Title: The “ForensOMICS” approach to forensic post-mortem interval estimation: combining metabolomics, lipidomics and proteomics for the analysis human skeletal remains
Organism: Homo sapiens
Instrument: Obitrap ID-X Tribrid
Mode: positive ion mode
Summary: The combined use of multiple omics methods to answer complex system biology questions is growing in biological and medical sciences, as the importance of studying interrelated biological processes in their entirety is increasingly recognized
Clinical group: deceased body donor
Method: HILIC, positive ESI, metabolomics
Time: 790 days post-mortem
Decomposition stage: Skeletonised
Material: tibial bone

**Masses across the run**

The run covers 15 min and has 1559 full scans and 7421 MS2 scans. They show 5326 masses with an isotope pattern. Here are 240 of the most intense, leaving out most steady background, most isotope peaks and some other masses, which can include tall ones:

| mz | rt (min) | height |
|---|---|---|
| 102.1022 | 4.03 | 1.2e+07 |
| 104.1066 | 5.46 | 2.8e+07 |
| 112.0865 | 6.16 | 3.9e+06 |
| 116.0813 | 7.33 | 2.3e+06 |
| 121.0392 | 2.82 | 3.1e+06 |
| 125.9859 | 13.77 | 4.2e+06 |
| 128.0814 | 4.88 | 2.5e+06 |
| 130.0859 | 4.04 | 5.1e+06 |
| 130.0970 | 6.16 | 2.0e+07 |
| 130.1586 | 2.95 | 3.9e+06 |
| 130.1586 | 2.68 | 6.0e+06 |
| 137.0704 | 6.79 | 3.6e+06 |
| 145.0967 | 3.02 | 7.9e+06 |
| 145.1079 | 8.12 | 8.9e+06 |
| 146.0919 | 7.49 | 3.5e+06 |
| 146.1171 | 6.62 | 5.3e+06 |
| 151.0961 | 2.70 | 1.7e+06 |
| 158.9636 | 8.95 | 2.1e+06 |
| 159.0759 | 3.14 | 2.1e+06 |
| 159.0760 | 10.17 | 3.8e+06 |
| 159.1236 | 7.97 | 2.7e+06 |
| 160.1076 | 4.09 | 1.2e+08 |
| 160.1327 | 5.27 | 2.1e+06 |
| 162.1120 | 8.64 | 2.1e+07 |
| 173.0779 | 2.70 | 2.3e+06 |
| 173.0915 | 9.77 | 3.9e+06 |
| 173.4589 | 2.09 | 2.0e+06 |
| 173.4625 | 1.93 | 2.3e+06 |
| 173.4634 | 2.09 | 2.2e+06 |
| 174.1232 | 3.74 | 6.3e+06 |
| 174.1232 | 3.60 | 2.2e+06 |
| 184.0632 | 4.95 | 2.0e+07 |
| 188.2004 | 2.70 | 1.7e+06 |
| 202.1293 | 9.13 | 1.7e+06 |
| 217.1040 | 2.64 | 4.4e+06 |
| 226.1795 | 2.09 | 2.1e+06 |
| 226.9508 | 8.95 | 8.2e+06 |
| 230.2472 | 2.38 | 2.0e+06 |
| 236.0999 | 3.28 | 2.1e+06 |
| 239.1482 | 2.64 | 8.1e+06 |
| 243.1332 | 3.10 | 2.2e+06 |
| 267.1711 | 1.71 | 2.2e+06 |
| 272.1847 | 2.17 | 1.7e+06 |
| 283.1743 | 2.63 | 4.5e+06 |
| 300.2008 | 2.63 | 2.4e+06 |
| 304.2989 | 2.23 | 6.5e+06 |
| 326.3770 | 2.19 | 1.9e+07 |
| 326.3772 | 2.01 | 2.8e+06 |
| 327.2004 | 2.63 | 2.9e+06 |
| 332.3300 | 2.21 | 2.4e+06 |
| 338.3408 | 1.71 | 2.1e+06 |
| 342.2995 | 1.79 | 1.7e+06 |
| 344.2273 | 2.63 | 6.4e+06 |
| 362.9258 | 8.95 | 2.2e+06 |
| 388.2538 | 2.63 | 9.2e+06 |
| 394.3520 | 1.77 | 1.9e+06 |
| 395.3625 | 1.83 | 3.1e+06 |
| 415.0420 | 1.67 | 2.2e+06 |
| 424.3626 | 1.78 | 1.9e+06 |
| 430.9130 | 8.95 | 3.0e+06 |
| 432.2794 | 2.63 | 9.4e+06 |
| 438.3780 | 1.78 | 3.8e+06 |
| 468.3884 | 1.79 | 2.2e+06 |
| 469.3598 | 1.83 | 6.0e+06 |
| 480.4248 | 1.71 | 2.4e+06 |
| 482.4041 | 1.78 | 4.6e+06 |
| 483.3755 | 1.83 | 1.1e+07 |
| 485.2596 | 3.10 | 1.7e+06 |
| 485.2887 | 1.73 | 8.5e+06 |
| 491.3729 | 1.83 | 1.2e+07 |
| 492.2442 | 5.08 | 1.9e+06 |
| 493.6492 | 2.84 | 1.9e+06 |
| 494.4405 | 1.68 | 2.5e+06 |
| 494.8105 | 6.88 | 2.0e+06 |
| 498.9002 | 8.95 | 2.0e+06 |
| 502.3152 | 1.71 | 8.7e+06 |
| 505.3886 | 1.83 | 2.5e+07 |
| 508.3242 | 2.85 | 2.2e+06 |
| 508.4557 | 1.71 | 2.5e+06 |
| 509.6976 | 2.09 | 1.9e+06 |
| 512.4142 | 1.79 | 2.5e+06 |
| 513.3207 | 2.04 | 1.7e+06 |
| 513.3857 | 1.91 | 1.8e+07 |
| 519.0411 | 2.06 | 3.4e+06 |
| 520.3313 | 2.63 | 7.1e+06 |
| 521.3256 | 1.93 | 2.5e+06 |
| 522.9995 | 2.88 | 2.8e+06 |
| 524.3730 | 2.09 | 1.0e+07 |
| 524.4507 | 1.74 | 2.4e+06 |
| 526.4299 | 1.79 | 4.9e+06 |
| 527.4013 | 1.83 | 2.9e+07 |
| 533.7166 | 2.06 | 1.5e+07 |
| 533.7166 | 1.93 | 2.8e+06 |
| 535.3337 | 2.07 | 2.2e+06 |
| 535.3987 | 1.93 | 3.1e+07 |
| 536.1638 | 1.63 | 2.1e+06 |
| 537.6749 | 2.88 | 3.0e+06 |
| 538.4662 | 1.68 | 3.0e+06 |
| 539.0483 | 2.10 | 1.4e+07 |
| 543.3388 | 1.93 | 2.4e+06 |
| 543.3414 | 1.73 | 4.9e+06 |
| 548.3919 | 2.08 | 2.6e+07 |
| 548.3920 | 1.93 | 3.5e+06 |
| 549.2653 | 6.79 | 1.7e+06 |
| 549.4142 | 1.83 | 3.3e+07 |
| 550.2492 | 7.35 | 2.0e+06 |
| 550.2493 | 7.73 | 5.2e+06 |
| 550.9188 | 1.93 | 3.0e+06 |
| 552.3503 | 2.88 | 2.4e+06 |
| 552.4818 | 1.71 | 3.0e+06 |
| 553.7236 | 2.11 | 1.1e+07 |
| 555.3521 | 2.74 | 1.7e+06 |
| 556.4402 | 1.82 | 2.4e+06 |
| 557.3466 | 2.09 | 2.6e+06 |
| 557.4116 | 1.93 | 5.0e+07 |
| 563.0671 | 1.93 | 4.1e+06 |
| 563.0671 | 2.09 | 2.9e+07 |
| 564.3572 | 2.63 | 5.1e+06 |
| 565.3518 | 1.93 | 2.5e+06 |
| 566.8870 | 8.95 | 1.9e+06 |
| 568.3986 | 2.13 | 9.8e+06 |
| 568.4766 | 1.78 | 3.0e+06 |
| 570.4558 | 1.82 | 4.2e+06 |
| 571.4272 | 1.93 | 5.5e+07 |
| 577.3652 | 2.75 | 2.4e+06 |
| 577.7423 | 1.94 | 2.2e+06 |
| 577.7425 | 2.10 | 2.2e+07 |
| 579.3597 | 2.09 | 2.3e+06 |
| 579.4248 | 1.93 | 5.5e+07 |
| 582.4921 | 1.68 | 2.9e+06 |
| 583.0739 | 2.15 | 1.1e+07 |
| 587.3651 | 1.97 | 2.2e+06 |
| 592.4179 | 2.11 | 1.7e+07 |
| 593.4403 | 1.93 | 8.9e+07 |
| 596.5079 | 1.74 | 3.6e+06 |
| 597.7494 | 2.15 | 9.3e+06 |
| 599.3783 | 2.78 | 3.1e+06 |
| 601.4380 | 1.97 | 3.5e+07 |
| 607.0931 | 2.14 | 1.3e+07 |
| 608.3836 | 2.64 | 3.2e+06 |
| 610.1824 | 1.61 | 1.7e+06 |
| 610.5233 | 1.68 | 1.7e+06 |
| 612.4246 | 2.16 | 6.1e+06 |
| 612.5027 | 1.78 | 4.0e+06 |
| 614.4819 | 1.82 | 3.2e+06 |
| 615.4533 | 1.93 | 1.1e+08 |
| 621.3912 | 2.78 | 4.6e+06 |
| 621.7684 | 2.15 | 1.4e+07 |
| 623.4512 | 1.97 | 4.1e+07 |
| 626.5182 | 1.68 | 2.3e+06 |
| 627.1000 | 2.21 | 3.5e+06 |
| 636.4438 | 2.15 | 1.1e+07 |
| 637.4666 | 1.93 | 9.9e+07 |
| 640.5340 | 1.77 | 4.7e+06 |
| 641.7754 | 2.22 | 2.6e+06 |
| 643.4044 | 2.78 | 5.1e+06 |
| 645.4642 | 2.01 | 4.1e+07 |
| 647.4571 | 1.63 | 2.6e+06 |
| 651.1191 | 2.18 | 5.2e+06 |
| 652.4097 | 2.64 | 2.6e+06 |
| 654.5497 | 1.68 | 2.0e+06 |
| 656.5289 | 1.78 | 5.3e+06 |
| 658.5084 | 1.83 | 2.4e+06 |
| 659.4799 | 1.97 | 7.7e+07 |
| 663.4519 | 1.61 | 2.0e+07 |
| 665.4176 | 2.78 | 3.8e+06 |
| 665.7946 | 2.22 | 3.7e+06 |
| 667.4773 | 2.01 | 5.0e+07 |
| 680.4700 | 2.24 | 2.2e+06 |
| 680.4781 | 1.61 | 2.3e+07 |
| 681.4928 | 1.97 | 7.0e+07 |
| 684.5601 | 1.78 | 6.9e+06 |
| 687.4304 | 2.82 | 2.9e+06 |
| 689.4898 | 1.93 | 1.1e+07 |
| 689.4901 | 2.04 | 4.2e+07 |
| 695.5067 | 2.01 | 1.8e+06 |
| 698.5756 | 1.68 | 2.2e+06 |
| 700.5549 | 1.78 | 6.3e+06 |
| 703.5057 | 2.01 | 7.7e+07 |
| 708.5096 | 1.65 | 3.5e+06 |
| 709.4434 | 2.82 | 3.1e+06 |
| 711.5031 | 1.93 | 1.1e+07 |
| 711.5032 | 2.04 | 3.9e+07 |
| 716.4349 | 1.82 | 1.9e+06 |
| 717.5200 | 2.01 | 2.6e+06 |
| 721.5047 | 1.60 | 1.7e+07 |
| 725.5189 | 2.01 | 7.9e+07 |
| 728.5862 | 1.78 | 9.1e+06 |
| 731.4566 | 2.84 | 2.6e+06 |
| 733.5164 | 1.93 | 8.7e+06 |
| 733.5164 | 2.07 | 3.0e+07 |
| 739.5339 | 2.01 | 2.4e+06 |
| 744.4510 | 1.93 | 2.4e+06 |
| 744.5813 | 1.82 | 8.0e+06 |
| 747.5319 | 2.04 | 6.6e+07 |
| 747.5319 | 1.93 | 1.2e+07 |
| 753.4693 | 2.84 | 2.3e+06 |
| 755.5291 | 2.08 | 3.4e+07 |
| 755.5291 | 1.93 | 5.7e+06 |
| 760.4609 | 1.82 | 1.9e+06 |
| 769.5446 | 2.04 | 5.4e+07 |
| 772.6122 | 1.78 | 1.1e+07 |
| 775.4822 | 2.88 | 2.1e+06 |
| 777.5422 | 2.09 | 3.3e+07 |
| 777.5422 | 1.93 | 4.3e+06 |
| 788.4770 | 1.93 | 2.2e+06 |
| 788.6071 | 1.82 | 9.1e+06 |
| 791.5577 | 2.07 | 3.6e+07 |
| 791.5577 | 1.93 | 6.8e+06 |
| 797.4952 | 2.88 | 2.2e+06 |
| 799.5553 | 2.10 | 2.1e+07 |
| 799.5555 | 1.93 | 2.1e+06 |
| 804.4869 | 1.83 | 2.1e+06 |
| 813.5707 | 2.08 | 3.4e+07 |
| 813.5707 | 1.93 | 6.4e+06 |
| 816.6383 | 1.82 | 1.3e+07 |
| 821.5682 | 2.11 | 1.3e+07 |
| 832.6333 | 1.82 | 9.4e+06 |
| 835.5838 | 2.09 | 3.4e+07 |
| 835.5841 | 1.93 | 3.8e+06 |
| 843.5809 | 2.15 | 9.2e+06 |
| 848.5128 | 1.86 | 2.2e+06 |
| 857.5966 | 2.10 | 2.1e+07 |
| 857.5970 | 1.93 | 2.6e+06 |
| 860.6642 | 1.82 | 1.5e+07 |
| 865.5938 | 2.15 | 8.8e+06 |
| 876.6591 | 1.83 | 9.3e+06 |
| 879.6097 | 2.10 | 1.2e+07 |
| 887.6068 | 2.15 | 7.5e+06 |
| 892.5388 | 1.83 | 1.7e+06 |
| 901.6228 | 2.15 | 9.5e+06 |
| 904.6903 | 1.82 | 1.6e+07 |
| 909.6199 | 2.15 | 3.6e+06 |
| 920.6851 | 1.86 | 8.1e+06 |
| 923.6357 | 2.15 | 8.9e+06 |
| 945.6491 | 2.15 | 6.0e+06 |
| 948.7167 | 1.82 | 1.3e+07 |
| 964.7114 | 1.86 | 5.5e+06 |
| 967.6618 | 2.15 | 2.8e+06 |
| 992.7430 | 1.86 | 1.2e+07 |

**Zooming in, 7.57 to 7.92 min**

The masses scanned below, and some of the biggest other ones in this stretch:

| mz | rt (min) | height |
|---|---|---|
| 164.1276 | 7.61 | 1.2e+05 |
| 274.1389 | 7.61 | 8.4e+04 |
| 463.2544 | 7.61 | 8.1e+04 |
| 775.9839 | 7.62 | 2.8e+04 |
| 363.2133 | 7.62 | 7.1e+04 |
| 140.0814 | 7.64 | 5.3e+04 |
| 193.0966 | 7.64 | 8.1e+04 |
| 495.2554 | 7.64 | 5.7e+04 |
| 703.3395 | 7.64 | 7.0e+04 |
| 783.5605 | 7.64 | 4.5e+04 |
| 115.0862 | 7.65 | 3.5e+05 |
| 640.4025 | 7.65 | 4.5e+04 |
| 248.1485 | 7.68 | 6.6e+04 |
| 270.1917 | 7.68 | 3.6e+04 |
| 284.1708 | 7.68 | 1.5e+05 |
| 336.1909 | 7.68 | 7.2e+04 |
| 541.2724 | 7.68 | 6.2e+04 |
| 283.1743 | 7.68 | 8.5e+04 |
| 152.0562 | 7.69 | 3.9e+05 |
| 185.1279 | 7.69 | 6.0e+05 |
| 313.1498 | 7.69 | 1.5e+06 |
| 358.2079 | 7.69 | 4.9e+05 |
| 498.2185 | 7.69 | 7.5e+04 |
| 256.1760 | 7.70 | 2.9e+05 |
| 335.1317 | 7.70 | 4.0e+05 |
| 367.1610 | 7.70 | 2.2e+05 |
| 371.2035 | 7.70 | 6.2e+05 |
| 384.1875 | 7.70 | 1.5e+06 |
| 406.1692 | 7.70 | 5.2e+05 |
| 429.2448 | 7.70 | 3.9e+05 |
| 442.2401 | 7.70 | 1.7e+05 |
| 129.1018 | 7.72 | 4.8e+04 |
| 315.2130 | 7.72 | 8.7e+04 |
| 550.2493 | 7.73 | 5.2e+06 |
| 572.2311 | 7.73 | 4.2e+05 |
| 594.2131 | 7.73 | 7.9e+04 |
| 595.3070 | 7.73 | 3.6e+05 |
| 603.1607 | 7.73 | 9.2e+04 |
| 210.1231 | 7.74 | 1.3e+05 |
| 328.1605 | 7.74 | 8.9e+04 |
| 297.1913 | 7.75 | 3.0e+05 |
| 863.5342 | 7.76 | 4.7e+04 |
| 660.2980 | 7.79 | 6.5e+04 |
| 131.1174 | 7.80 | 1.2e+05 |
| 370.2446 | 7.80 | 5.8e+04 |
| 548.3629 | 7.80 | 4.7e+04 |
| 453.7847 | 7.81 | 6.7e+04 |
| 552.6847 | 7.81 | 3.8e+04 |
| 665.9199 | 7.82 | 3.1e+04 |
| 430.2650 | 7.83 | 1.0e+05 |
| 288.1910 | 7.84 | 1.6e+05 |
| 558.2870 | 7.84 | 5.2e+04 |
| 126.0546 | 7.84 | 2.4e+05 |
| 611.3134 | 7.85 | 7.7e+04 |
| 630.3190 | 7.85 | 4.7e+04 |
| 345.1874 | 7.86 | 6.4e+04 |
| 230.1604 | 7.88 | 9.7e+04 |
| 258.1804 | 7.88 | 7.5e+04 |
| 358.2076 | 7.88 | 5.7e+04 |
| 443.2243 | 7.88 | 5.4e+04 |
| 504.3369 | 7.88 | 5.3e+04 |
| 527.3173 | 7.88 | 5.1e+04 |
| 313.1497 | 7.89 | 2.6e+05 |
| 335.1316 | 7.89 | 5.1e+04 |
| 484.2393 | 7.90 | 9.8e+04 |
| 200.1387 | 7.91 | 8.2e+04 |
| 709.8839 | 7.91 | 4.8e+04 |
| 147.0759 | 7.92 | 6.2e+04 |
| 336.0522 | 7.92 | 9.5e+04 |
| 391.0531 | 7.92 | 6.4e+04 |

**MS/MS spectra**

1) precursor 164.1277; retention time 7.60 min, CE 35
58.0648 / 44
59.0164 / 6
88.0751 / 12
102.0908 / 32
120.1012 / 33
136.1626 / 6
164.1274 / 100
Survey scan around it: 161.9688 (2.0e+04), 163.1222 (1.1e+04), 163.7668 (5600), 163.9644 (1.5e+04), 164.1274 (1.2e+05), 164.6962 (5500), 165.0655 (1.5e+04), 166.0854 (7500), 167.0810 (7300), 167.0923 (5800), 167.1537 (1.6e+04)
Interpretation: [M]+ of C7H18NO3, probably tris(2-hydroxyethyl)-methylazanium, C[N+](CCO)(CCO)CCO. Likely class: Organonitrogen compounds.
Peak formulas, by exact mass: 164.1274 C7H18NO3+ precursor | 120.1012 C5H14NO2+ (C2H4O lost) | 102.0908 C5H12NO+ (C2H6O2 lost) | 88.0751 C4H10NO+ (C3H8O2 lost) | 58.0648 C3H8N+
Candidates for C7H18NO3 [M]+, with the chance of each: tris(2-hydroxyethyl)-methylazanium, C[N+](CCO)(CCO)CCO, p=0.75 | something else, p=0.25

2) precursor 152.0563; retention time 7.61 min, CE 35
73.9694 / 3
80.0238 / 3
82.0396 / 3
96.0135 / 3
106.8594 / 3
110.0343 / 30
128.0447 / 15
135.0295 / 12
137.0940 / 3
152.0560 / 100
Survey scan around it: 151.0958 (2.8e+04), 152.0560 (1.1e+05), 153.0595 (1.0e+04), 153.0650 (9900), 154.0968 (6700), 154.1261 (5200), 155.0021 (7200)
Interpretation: The ion is C5H6N5O+. Likely class: Imidazopyrimidines.
Peak formulas, by exact mass: 152.0560 C5H6N5O+ precursor | 135.0295 C5H3N4O+ (NH3 lost) | 110.0343 C4H4N3O+ (CH2N2 lost) | 82.0396 C3H4N3+ (C2H2N2O lost) | 80.0238 C3H2N3+ (C2H4N2O lost)

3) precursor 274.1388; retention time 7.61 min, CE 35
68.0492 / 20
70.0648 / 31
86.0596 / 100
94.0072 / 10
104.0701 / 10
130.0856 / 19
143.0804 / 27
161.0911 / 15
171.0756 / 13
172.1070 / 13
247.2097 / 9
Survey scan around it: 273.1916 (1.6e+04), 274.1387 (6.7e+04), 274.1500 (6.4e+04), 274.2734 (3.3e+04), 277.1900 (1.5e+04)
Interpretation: C11H20N3O5+; most likely C11H19N3O5 as [M+H]+. No structure assigned. Likely class: Carboxylic acids and derivatives. The spectrum may be mixed.
Peak formulas, by exact mass: 172.1070 C7H14N3O2+ | 171.0756 C7H11N2O3+ | 161.0911 C6H13N2O3+ | 143.0804 C6H11N2O2+ | 130.0856 C6H12NO2+ | 104.0701 C4H10NO2+ | 86.0596 C4H8NO+ | 70.0648 C4H8N+ | 68.0492 C4H6N+

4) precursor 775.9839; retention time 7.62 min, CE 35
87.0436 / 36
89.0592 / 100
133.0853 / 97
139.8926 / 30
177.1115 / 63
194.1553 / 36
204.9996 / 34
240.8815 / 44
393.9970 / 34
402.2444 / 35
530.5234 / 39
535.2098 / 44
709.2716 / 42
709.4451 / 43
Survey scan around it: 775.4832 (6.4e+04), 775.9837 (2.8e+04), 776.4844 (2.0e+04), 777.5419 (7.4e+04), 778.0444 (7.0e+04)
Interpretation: Unassigned. The spectrum may be mixed.

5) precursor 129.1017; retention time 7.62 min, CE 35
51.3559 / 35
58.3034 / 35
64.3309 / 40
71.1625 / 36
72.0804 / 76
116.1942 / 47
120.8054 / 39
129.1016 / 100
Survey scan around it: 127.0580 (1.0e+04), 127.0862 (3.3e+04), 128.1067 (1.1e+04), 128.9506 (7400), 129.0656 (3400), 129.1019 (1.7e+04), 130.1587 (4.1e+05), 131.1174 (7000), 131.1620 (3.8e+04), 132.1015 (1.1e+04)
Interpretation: The ion is C6H13N2O+. This scan alone may not settle the call. Much of the strong signal is not assigned to this ion.

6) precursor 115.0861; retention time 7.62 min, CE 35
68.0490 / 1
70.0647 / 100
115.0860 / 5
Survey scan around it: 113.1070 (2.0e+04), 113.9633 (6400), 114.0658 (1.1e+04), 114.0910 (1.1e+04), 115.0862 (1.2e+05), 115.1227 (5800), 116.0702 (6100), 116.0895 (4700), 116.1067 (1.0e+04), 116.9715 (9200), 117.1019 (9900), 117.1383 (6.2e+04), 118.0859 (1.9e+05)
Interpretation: C5H11N2O+; most likely C5H10N2O as [M+H]+. No structure assigned.
Peak formulas, by exact mass: 115.0860 C5H11N2O+ precursor | 70.0647 C4H8N+ (CH3NO lost)
Candidates, with the chance of each: 3-aminopiperidin-2-one, NC1CCCNC1=O as [M+H]+, p=0.20 | Ornithine, NCCCC(N)C(=O)O as [M+H-H2O]+, p=0.18 | prolinamide, NC(=O)C1CCCN1 as [M+H]+, p=0.11 | something else, p=0.51

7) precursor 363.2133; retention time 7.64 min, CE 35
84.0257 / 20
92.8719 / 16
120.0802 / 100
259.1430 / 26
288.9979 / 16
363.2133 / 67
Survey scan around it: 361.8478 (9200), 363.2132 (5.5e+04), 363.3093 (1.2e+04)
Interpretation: C17H27N6O3+; most likely C17H26N6O3 as [M+H]+. No structure assigned. This scan alone may not settle the call.
Peak formulas, by exact mass: 363.2133 C17H27N6O3+ precursor | 259.1430 C15H19N2O2+ | 120.0802 C8H10N+
Candidates for C17H26N6O3 [M+H]+, with the chance of each: NC(=O)C(Cc1ccccc1)NC(=O)CNC(=O)CCCCN=C(N)N (in silico), p=0.16 | something else, p=0.84

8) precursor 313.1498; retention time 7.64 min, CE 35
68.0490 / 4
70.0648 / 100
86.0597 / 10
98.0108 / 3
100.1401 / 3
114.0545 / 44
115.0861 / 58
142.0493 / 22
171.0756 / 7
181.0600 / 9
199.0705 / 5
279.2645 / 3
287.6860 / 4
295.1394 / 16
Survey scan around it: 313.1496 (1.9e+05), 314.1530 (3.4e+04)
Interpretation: The ion is C13H21N4O5+. Likely class: Carboxylic acids and derivatives.
Peak formulas, by exact mass: 295.1394 C13H19N4O4+ (H2O lost) | 199.0705 C8H11N2O4+ | 181.0600 C8H9N2O3+ | 171.0756 C7H11N2O3+ | 142.0493 C6H8NO3+ | 115.0861 C5H11N2O+ | 114.0545 C5H8NO2+ | 86.0597 C4H8NO+ | 70.0648 C4H8N+ | 68.0490 C4H6N+

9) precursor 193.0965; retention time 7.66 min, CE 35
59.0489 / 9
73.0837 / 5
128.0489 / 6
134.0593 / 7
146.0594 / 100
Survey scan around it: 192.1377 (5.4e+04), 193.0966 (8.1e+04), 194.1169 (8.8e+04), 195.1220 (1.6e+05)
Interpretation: C10H13N2O2+; most likely C10H12N2O2 as [M+H]+. No structure assigned.
Peak formulas, by exact mass: 146.0594 C9H8NO+ (CH5NO lost) | 134.0593 C8H8NO+ (C2H5NO lost) | 128.0489 C9H6N+ | 59.0489 C3H7O+

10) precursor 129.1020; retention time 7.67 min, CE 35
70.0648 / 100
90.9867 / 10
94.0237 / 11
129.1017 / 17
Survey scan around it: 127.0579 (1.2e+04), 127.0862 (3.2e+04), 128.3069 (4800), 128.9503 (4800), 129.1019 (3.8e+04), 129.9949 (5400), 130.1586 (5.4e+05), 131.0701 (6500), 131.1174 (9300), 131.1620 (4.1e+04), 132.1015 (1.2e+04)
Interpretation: The ion is C6H13N2O+. May be an in-source fragment.
Peak formulas, by exact mass: 129.1017 C6H13N2O+ precursor | 70.0648 C4H8N+ (C2H5NO lost)

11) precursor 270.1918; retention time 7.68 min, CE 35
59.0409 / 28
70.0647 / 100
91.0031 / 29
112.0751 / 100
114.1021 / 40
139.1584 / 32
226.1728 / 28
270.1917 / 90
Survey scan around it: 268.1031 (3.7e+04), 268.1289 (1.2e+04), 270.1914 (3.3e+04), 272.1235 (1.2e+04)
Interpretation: C12H24N5O2+; most likely C12H23N5O2 as [M+H]+. No structure assigned.
Peak formulas, by exact mass: 270.1917 C12H24N5O2+ precursor | 114.1021 C5H12N3+ | 112.0751 C6H10NO+ | 70.0647 C4H8N+
Candidates for C12H23N5O2 [M+H]+, with the chance of each: CC(=O)N1CCCC1C(=O)NCCCCNC(=N)N (in silico), p=0.14 | something else, p=0.86

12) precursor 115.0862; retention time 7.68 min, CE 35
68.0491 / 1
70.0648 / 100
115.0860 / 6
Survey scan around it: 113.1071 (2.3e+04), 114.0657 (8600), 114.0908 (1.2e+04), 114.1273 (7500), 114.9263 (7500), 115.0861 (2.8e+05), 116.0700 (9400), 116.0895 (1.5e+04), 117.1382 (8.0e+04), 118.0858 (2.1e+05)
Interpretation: C5H11N2O+; most likely C5H10N2O as [M+H]+. No structure assigned.
Peak formulas, by exact mass: 115.0860 C5H11N2O+ precursor | 70.0648 C4H8N+ (CH3NO lost)
Candidates, with the chance of each: 3-aminopiperidin-2-one, NC1CCCNC1=O as [M+H]+, p=0.20 | Ornithine, NCCCC(N)C(=O)O as [M+H-H2O]+, p=0.18 | prolinamide, NC(=O)C1CCCN1 as [M+H]+, p=0.11 | something else, p=0.51

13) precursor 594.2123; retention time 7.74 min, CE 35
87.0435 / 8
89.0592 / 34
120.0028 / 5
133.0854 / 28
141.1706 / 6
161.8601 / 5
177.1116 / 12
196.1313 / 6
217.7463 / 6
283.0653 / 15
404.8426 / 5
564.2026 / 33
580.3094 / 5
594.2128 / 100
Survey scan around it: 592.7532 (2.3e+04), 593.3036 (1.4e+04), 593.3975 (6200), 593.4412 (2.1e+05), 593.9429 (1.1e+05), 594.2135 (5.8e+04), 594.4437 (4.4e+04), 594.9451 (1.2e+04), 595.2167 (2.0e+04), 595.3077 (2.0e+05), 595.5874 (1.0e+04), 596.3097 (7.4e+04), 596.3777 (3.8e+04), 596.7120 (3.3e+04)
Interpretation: Unassigned. The spectrum may be mixed.

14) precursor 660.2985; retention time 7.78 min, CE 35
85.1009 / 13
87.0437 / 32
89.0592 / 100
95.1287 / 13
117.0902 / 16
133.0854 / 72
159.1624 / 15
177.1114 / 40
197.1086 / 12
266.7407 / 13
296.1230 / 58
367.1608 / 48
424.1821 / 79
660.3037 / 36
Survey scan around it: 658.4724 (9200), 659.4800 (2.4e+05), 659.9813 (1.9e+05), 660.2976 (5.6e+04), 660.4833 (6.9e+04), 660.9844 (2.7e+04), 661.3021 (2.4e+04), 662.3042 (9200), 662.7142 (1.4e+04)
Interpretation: Unassigned. The spectrum may be mixed.

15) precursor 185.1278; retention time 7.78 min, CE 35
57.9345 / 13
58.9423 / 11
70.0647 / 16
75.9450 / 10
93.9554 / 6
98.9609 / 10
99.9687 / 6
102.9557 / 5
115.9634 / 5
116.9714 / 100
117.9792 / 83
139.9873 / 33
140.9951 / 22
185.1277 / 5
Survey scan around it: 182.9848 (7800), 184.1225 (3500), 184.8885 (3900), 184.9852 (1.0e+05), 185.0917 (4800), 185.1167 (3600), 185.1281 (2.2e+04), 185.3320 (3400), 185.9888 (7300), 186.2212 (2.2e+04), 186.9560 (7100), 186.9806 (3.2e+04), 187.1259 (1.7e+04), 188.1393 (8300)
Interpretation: C9H17N2O2+; most likely C9H16N2O2 as [M+H]+. No structure assigned. Much of the strong signal is not assigned to this ion. The spectrum may be mixed.

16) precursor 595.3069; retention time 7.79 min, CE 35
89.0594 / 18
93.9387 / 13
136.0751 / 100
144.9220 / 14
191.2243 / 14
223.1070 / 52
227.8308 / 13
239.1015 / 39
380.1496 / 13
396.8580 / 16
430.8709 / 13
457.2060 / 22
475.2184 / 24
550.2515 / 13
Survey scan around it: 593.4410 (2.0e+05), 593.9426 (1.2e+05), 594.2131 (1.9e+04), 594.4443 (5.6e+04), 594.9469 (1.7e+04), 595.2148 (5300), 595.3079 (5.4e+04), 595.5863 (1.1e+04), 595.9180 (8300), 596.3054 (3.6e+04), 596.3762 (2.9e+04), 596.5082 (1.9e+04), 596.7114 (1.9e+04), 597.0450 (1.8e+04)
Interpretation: Unknown.

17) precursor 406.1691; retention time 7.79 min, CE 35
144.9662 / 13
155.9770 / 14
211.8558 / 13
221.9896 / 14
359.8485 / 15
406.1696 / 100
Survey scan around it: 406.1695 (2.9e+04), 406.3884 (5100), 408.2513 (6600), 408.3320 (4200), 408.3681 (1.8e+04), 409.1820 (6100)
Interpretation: Best ion formula, uncertain: C16H25N5NaO6+. Another ion of the same compound would help confirm this.

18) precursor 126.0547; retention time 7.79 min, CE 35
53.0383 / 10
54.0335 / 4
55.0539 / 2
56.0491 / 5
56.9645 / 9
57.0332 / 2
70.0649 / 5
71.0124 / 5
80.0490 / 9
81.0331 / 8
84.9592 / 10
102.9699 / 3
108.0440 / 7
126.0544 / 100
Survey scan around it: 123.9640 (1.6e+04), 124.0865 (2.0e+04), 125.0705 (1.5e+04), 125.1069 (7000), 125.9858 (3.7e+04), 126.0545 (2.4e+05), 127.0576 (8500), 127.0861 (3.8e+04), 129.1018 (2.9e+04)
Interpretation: C6H8NO2+; most likely C6H7NO2 as [M+H]+. No structure assigned.
Peak formulas, by exact mass: 126.0544 C6H8NO2+ precursor | 108.0440 C6H6NO+ (H2O lost) | 81.0331 C5H5O+ (CH3NO lost) | 80.0490 C5H6N+ (CH2O2 lost) | 71.0124 C3H3O2+ (C3H5N lost) | 70.0649 C4H8N+ (C2O2 lost) | 57.0332 C3H5O+ (C3H3NO lost) | 56.0491 C3H6N+ (C3H2O2 lost) | 55.0539 C4H7+ (C2HNO2 lost) | 54.0335 C3H4N+ (C3H4O2 lost) | 53.0383 C4H5+ (C2H3NO2 lost)
Candidates for C6H7NO2 [M+H]+, with the chance of each: 7-methyl-4H-1,4-oxazepin-5-one, CC1=CC(=O)NC=CO1, p=0.09 | 2-methyl-4H-1,4-oxazepin-5-one, CC1=CNC(=O)C=CO1, p=0.06 | Cc1occc(=O)c1N (in silico), p=0.04 | 2-methyl-1,4-oxazepin-6-ol, CC1=CN=CC(O)=CO1, p=0.03 | Cc1c(N)occc1=O (in silico), p=0.03 | something else, p=0.75

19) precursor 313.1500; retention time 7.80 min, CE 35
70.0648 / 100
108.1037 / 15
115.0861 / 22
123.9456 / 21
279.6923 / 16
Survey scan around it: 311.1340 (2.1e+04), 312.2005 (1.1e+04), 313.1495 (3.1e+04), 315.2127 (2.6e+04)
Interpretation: C13H21N4O5+; most likely C13H20N4O5 as [M+H]+. No structure assigned. This scan alone may not settle the call.
Peak formulas, by exact mass: 115.0861 C5H11N2O+ | 70.0648 C4H8N+

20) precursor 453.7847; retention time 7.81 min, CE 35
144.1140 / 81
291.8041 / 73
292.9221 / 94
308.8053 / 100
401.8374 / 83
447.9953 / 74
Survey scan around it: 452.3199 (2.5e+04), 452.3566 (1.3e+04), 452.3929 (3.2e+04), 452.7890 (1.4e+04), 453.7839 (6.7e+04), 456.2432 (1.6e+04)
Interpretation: Likely inorganic or metal-containing ion.

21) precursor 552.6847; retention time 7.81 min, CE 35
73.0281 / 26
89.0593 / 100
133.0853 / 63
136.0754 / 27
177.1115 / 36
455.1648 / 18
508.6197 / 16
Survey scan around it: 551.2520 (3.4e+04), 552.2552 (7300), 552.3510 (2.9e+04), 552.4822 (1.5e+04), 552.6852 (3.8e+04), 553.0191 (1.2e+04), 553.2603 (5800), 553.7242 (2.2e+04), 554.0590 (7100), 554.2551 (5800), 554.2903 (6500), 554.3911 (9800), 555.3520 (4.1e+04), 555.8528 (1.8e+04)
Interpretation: No confident match or formula. The spectrum may be mixed.

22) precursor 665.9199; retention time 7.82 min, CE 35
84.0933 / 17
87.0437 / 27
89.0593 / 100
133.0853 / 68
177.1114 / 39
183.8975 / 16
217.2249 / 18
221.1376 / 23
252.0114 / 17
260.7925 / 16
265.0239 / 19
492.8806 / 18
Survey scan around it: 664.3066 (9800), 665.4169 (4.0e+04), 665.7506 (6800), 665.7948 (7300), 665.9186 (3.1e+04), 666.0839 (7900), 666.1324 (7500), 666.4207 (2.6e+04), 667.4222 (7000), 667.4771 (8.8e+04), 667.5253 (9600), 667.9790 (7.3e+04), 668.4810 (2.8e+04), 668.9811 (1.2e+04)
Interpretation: Unassigned. The spectrum may be mixed.

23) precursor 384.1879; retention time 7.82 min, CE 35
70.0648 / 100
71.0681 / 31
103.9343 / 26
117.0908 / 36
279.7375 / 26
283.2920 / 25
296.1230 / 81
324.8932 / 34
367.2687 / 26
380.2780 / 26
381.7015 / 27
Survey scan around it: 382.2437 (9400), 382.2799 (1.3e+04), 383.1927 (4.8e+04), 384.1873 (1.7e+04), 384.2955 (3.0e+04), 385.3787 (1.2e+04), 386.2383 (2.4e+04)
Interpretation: Best ion formula, uncertain: C16H26N5O6+. This scan alone may not settle the call. Much of the strong signal is not assigned to this ion. The spectrum may be mixed.

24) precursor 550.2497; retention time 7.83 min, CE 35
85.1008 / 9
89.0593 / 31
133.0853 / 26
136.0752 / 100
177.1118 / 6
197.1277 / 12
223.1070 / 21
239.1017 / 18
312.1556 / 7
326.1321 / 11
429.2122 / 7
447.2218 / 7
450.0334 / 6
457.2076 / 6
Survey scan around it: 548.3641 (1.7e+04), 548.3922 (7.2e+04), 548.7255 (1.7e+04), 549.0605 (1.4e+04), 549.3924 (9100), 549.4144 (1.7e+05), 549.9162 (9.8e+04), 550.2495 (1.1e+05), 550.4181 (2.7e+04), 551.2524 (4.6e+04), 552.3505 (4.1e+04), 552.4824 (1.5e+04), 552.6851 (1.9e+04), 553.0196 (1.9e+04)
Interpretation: C25H36N5O9+; most likely C25H35N5O9 as [M+H]+. No structure assigned. Likely class: Polypeptides. The spectrum may be mixed.
Peak formulas, by exact mass: 447.2218 C22H31N4O6+ | 239.1017 C11H15N2O4+ | 223.1070 C11H15N2O3+ | 197.1277 C10H17N2O2+ | 136.0752 C8H10NO+ | 133.0853 C6H13O3+ | 89.0593 C4H9O2+ | 85.1008 C6H13+

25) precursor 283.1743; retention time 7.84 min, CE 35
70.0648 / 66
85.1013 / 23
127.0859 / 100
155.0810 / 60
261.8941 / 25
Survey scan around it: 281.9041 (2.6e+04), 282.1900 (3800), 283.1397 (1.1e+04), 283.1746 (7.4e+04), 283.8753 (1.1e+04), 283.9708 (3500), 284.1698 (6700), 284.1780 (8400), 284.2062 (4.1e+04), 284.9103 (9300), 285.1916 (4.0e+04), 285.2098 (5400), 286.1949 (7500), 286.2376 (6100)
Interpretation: No annotation.

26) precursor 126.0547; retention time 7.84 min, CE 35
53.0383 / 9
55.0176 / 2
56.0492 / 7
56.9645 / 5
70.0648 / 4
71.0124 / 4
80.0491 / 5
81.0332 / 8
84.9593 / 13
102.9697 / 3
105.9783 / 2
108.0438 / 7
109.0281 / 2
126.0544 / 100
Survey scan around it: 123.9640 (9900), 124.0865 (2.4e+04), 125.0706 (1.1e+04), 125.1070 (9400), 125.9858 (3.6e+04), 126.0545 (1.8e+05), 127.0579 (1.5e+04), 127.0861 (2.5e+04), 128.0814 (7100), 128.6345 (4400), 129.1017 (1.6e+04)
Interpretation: C6H8NO2+; most likely C6H7NO2 as [M+H]+. No structure assigned.
Peak formulas, by exact mass: 126.0544 C6H8NO2+ precursor | 109.0281 C6H5O2+ (NH3 lost) | 108.0438 C6H6NO+ (H2O lost) | 81.0332 C5H5O+ (CH3NO lost) | 80.0491 C5H6N+ (CH2O2 lost) | 71.0124 C3H3O2+ (C3H5N lost) | 70.0648 C4H8N+ (C2O2 lost) | 56.0492 C3H6N+ (C3H2O2 lost) | 55.0176 C3H3O+ (C3H5NO lost) | 53.0383 C4H5+ (C2H3NO2 lost)
Candidates for C6H7NO2 [M+H]+, with the chance of each: 7-methyl-4H-1,4-oxazepin-5-one, CC1=CC(=O)NC=CO1, p=0.09 | 2-methyl-4H-1,4-oxazepin-5-one, CC1=CNC(=O)C=CO1, p=0.06 | Cc1occc(=O)c1N (in silico), p=0.04 | 2-methyl-1,4-oxazepin-6-ol, CC1=CN=CC(O)=CO1, p=0.03 | Cc1c(N)occc1=O (in silico), p=0.03 | something else, p=0.75

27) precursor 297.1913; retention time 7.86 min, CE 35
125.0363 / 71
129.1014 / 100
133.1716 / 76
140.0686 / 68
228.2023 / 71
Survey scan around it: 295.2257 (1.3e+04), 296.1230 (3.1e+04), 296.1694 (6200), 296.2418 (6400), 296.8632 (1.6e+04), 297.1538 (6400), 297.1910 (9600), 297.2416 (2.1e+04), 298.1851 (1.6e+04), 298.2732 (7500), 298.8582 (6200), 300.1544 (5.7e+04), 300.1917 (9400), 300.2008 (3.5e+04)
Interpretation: The ion is C14H25N4O3+. This scan alone may not settle the call. Much of the strong signal is not assigned to this ion. The spectrum may be mixed.

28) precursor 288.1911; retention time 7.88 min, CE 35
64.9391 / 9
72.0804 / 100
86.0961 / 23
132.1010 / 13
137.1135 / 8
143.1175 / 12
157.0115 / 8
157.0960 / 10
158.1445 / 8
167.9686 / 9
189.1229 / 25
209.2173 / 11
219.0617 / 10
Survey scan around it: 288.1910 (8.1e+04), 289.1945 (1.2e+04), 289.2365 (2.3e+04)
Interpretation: C13H26N3O4+; most likely C13H25N3O4 as [M+H]+. No structure assigned.
Peak formulas, by exact mass: 189.1229 C8H17N2O3+ (C5H9NO lost) | 157.0960 C7H13N2O2+ | 143.1175 C7H15N2O+ | 132.1010 C6H14NO2+ | 86.0961 C5H12N+ | 72.0804 C4H10N+
Candidates for C13H25N3O4 [M+H]+, with the chance of each: Val-Gly-Ile, CCC(C)C(NC(=O)CNC(=O)C(N)C(C)C)C(=O)O, p=0.36 | Val-Gly-Leu, CC(C)CC(NC(=O)CNC(=O)C(N)C(C)C)C(=O)O, p=0.09 | something else, p=0.55

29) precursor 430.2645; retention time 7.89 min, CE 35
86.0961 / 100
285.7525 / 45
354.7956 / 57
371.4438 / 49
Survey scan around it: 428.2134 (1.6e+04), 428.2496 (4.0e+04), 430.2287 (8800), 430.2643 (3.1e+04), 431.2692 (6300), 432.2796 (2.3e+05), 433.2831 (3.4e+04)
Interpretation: Best ion formula, uncertain: C19H36N5O6+. This scan alone may not settle the call. Much of the strong signal is not assigned to this ion.

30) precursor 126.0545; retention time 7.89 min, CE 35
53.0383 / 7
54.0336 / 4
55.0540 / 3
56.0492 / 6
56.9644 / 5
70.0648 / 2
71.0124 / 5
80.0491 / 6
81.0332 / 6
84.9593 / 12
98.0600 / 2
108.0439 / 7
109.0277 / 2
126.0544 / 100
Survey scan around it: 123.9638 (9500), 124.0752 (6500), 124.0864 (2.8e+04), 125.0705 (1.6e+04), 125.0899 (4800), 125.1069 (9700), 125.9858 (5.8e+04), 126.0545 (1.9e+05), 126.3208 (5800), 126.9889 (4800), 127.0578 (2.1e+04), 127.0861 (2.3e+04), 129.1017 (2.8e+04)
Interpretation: C6H8NO2+; most likely C6H7NO2 as [M+H]+. No structure assigned.
Peak formulas, by exact mass: 126.0544 C6H8NO2+ precursor | 109.0277 C6H5O2+ (NH3 lost) | 108.0439 C6H6NO+ (H2O lost) | 98.0600 C5H8NO+ (CO lost) | 81.0332 C5H5O+ (CH3NO lost) | 80.0491 C5H6N+ (CH2O2 lost) | 71.0124 C3H3O2+ (C3H5N lost) | 70.0648 C4H8N+ (C2O2 lost) | 56.0492 C3H6N+ (C3H2O2 lost) | 55.0540 C4H7+ (C2HNO2 lost) | 54.0336 C3H4N+ (C3H4O2 lost) | 53.0383 C4H5+ (C2H3NO2 lost)
Candidates for C6H7NO2 [M+H]+, with the chance of each: 2-methyl-4H-1,4-oxazepin-5-one, CC1=CNC(=O)C=CO1, p=0.05 | 5-hydroxy-2-methyl-3H-pyridin-4-one, CC1=NC=C(O)C(=O)C1, p=0.04 | 5-hydroxy-6-methyl-3H-pyridin-4-one, CC1=C(O)C(=O)CC=N1, p=0.03 | something else, p=0.88

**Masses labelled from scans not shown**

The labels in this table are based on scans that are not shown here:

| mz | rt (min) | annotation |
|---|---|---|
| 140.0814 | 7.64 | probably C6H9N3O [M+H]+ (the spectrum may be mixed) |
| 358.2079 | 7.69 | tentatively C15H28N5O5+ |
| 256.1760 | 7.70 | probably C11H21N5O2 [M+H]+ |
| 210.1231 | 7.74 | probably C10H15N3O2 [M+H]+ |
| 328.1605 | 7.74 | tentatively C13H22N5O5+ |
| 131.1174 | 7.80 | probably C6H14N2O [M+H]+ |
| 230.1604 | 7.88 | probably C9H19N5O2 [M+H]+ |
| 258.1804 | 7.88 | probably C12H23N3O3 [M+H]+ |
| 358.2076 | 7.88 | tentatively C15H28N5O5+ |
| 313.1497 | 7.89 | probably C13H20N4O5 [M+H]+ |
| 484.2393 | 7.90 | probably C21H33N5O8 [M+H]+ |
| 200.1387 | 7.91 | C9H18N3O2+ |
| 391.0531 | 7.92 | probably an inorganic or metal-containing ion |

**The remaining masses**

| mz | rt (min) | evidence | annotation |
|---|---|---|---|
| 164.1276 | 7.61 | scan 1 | likely tris(2-hydroxyethyl)-methylazanium, C7H18NO3 [M]+, usually a lab contaminant |
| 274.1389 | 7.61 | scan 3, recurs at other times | probably C11H19N3O5 [M+H]+ (the spectrum may be mixed) (perhaps background, or a peak's tail) |
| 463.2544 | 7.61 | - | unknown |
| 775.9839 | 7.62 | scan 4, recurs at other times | unknown (perhaps background, or a peak's tail) |
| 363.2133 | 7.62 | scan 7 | probably C17H26N6O3 [M+H]+ |
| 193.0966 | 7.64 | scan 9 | probably C10H12N2O2 [M+H]+ |
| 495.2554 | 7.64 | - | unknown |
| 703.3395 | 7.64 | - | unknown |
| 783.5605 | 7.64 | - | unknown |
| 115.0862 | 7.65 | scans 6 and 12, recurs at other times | probably C5H10N2O [M+H]+ (perhaps background, or a peak's tail) |
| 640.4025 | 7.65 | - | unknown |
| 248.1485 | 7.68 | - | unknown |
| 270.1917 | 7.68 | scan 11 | probably C12H23N5O2 [M+H]+ |
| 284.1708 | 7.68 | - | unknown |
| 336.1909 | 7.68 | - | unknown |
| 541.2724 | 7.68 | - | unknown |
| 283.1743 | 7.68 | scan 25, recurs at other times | unknown (perhaps background, or a peak's tail) |
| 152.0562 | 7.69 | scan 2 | C5H6N5O+ |
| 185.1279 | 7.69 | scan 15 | probably C9H16N2O2 [M+H]+ (the spectrum may be mixed) |
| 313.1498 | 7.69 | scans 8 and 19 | probably C13H20N4O5 [M+H]+ |
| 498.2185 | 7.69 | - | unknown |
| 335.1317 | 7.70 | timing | probably [M+Na]+ of the molecule that gives 313.1498 (C13H20N4O5) |
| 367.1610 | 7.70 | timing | probably [M+H-NH3]+ of the molecule that gives 384.1875 (tentatively C16H25N5O6) |
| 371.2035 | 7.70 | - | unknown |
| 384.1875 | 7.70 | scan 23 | tentatively C16H26N5O6+ (the spectrum may be mixed), which with 406.1692 and 367.1610 fits [M+H]+ of C16H25N5O6 |
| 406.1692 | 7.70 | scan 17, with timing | probably [M+Na]+ of the molecule that gives 384.1875 (tentatively C16H25N5O6) |
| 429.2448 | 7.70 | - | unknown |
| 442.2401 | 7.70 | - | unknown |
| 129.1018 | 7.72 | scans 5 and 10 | probably C6H13N2O+ (the spectrum may be mixed) |
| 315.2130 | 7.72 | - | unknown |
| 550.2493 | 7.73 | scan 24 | probably C25H35N5O9 [M+H]+ (the spectrum may be mixed) |
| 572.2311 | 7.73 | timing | probably [M+Na]+ of the molecule that gives 550.2493 (C25H35N5O9) |
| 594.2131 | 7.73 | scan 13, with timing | probably [M+2Na-H]+ of the molecule that gives 550.2493 (C25H35N5O9) |
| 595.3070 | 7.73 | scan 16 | unknown |
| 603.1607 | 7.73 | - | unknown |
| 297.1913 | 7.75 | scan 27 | probably C14H25N4O3+ (the spectrum may be mixed) |
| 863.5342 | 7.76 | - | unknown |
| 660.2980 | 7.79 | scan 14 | unknown |
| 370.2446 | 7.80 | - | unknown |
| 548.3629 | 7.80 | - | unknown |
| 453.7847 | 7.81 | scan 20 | probably an inorganic or metal-containing ion |
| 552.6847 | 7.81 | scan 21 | unknown |
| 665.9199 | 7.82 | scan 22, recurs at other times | unknown (perhaps background, or a peak's tail) |
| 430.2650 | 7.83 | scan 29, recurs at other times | tentatively C19H36N5O6+ (the spectrum may be mixed) (perhaps background, or a peak's tail) |
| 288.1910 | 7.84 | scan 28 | probably C13H25N3O4 [M+H]+ |
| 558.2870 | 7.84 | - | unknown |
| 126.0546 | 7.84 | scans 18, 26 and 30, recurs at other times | probably C6H7NO2 [M+H]+ (perhaps background, or a peak's tail) |
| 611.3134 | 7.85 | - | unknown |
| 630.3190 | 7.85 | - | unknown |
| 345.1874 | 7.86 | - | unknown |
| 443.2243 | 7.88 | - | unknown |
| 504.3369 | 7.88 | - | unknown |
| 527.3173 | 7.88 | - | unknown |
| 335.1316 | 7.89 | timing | probably [M+Na]+ of the molecule that gives 313.1497 (C13H20N4O5) |
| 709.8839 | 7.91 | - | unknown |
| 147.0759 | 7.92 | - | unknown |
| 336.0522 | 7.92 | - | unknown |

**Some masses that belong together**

- At 7.69 min, 2 masses probably come from one molecule, C13H20N4O5: 313.1498 [M+H]+ and 335.1317 [M+Na]+.
- At 7.70 min, 3 masses probably come from one molecule, C16H25N5O6: 384.1875 [M+H]+, 406.1692 [M+Na]+ and 367.1610 [M+H-NH3]+.
- At 7.73 min, 3 masses probably come from one molecule, C25H35N5O9: 550.2493 [M+H]+, 572.2311 [M+Na]+ and 594.2131 [M+2Na-H]+.
- At 7.89 min, 2 masses probably come from one molecule, C13H20N4O5: 313.1497 [M+H]+ and 335.1316 [M+Na]+.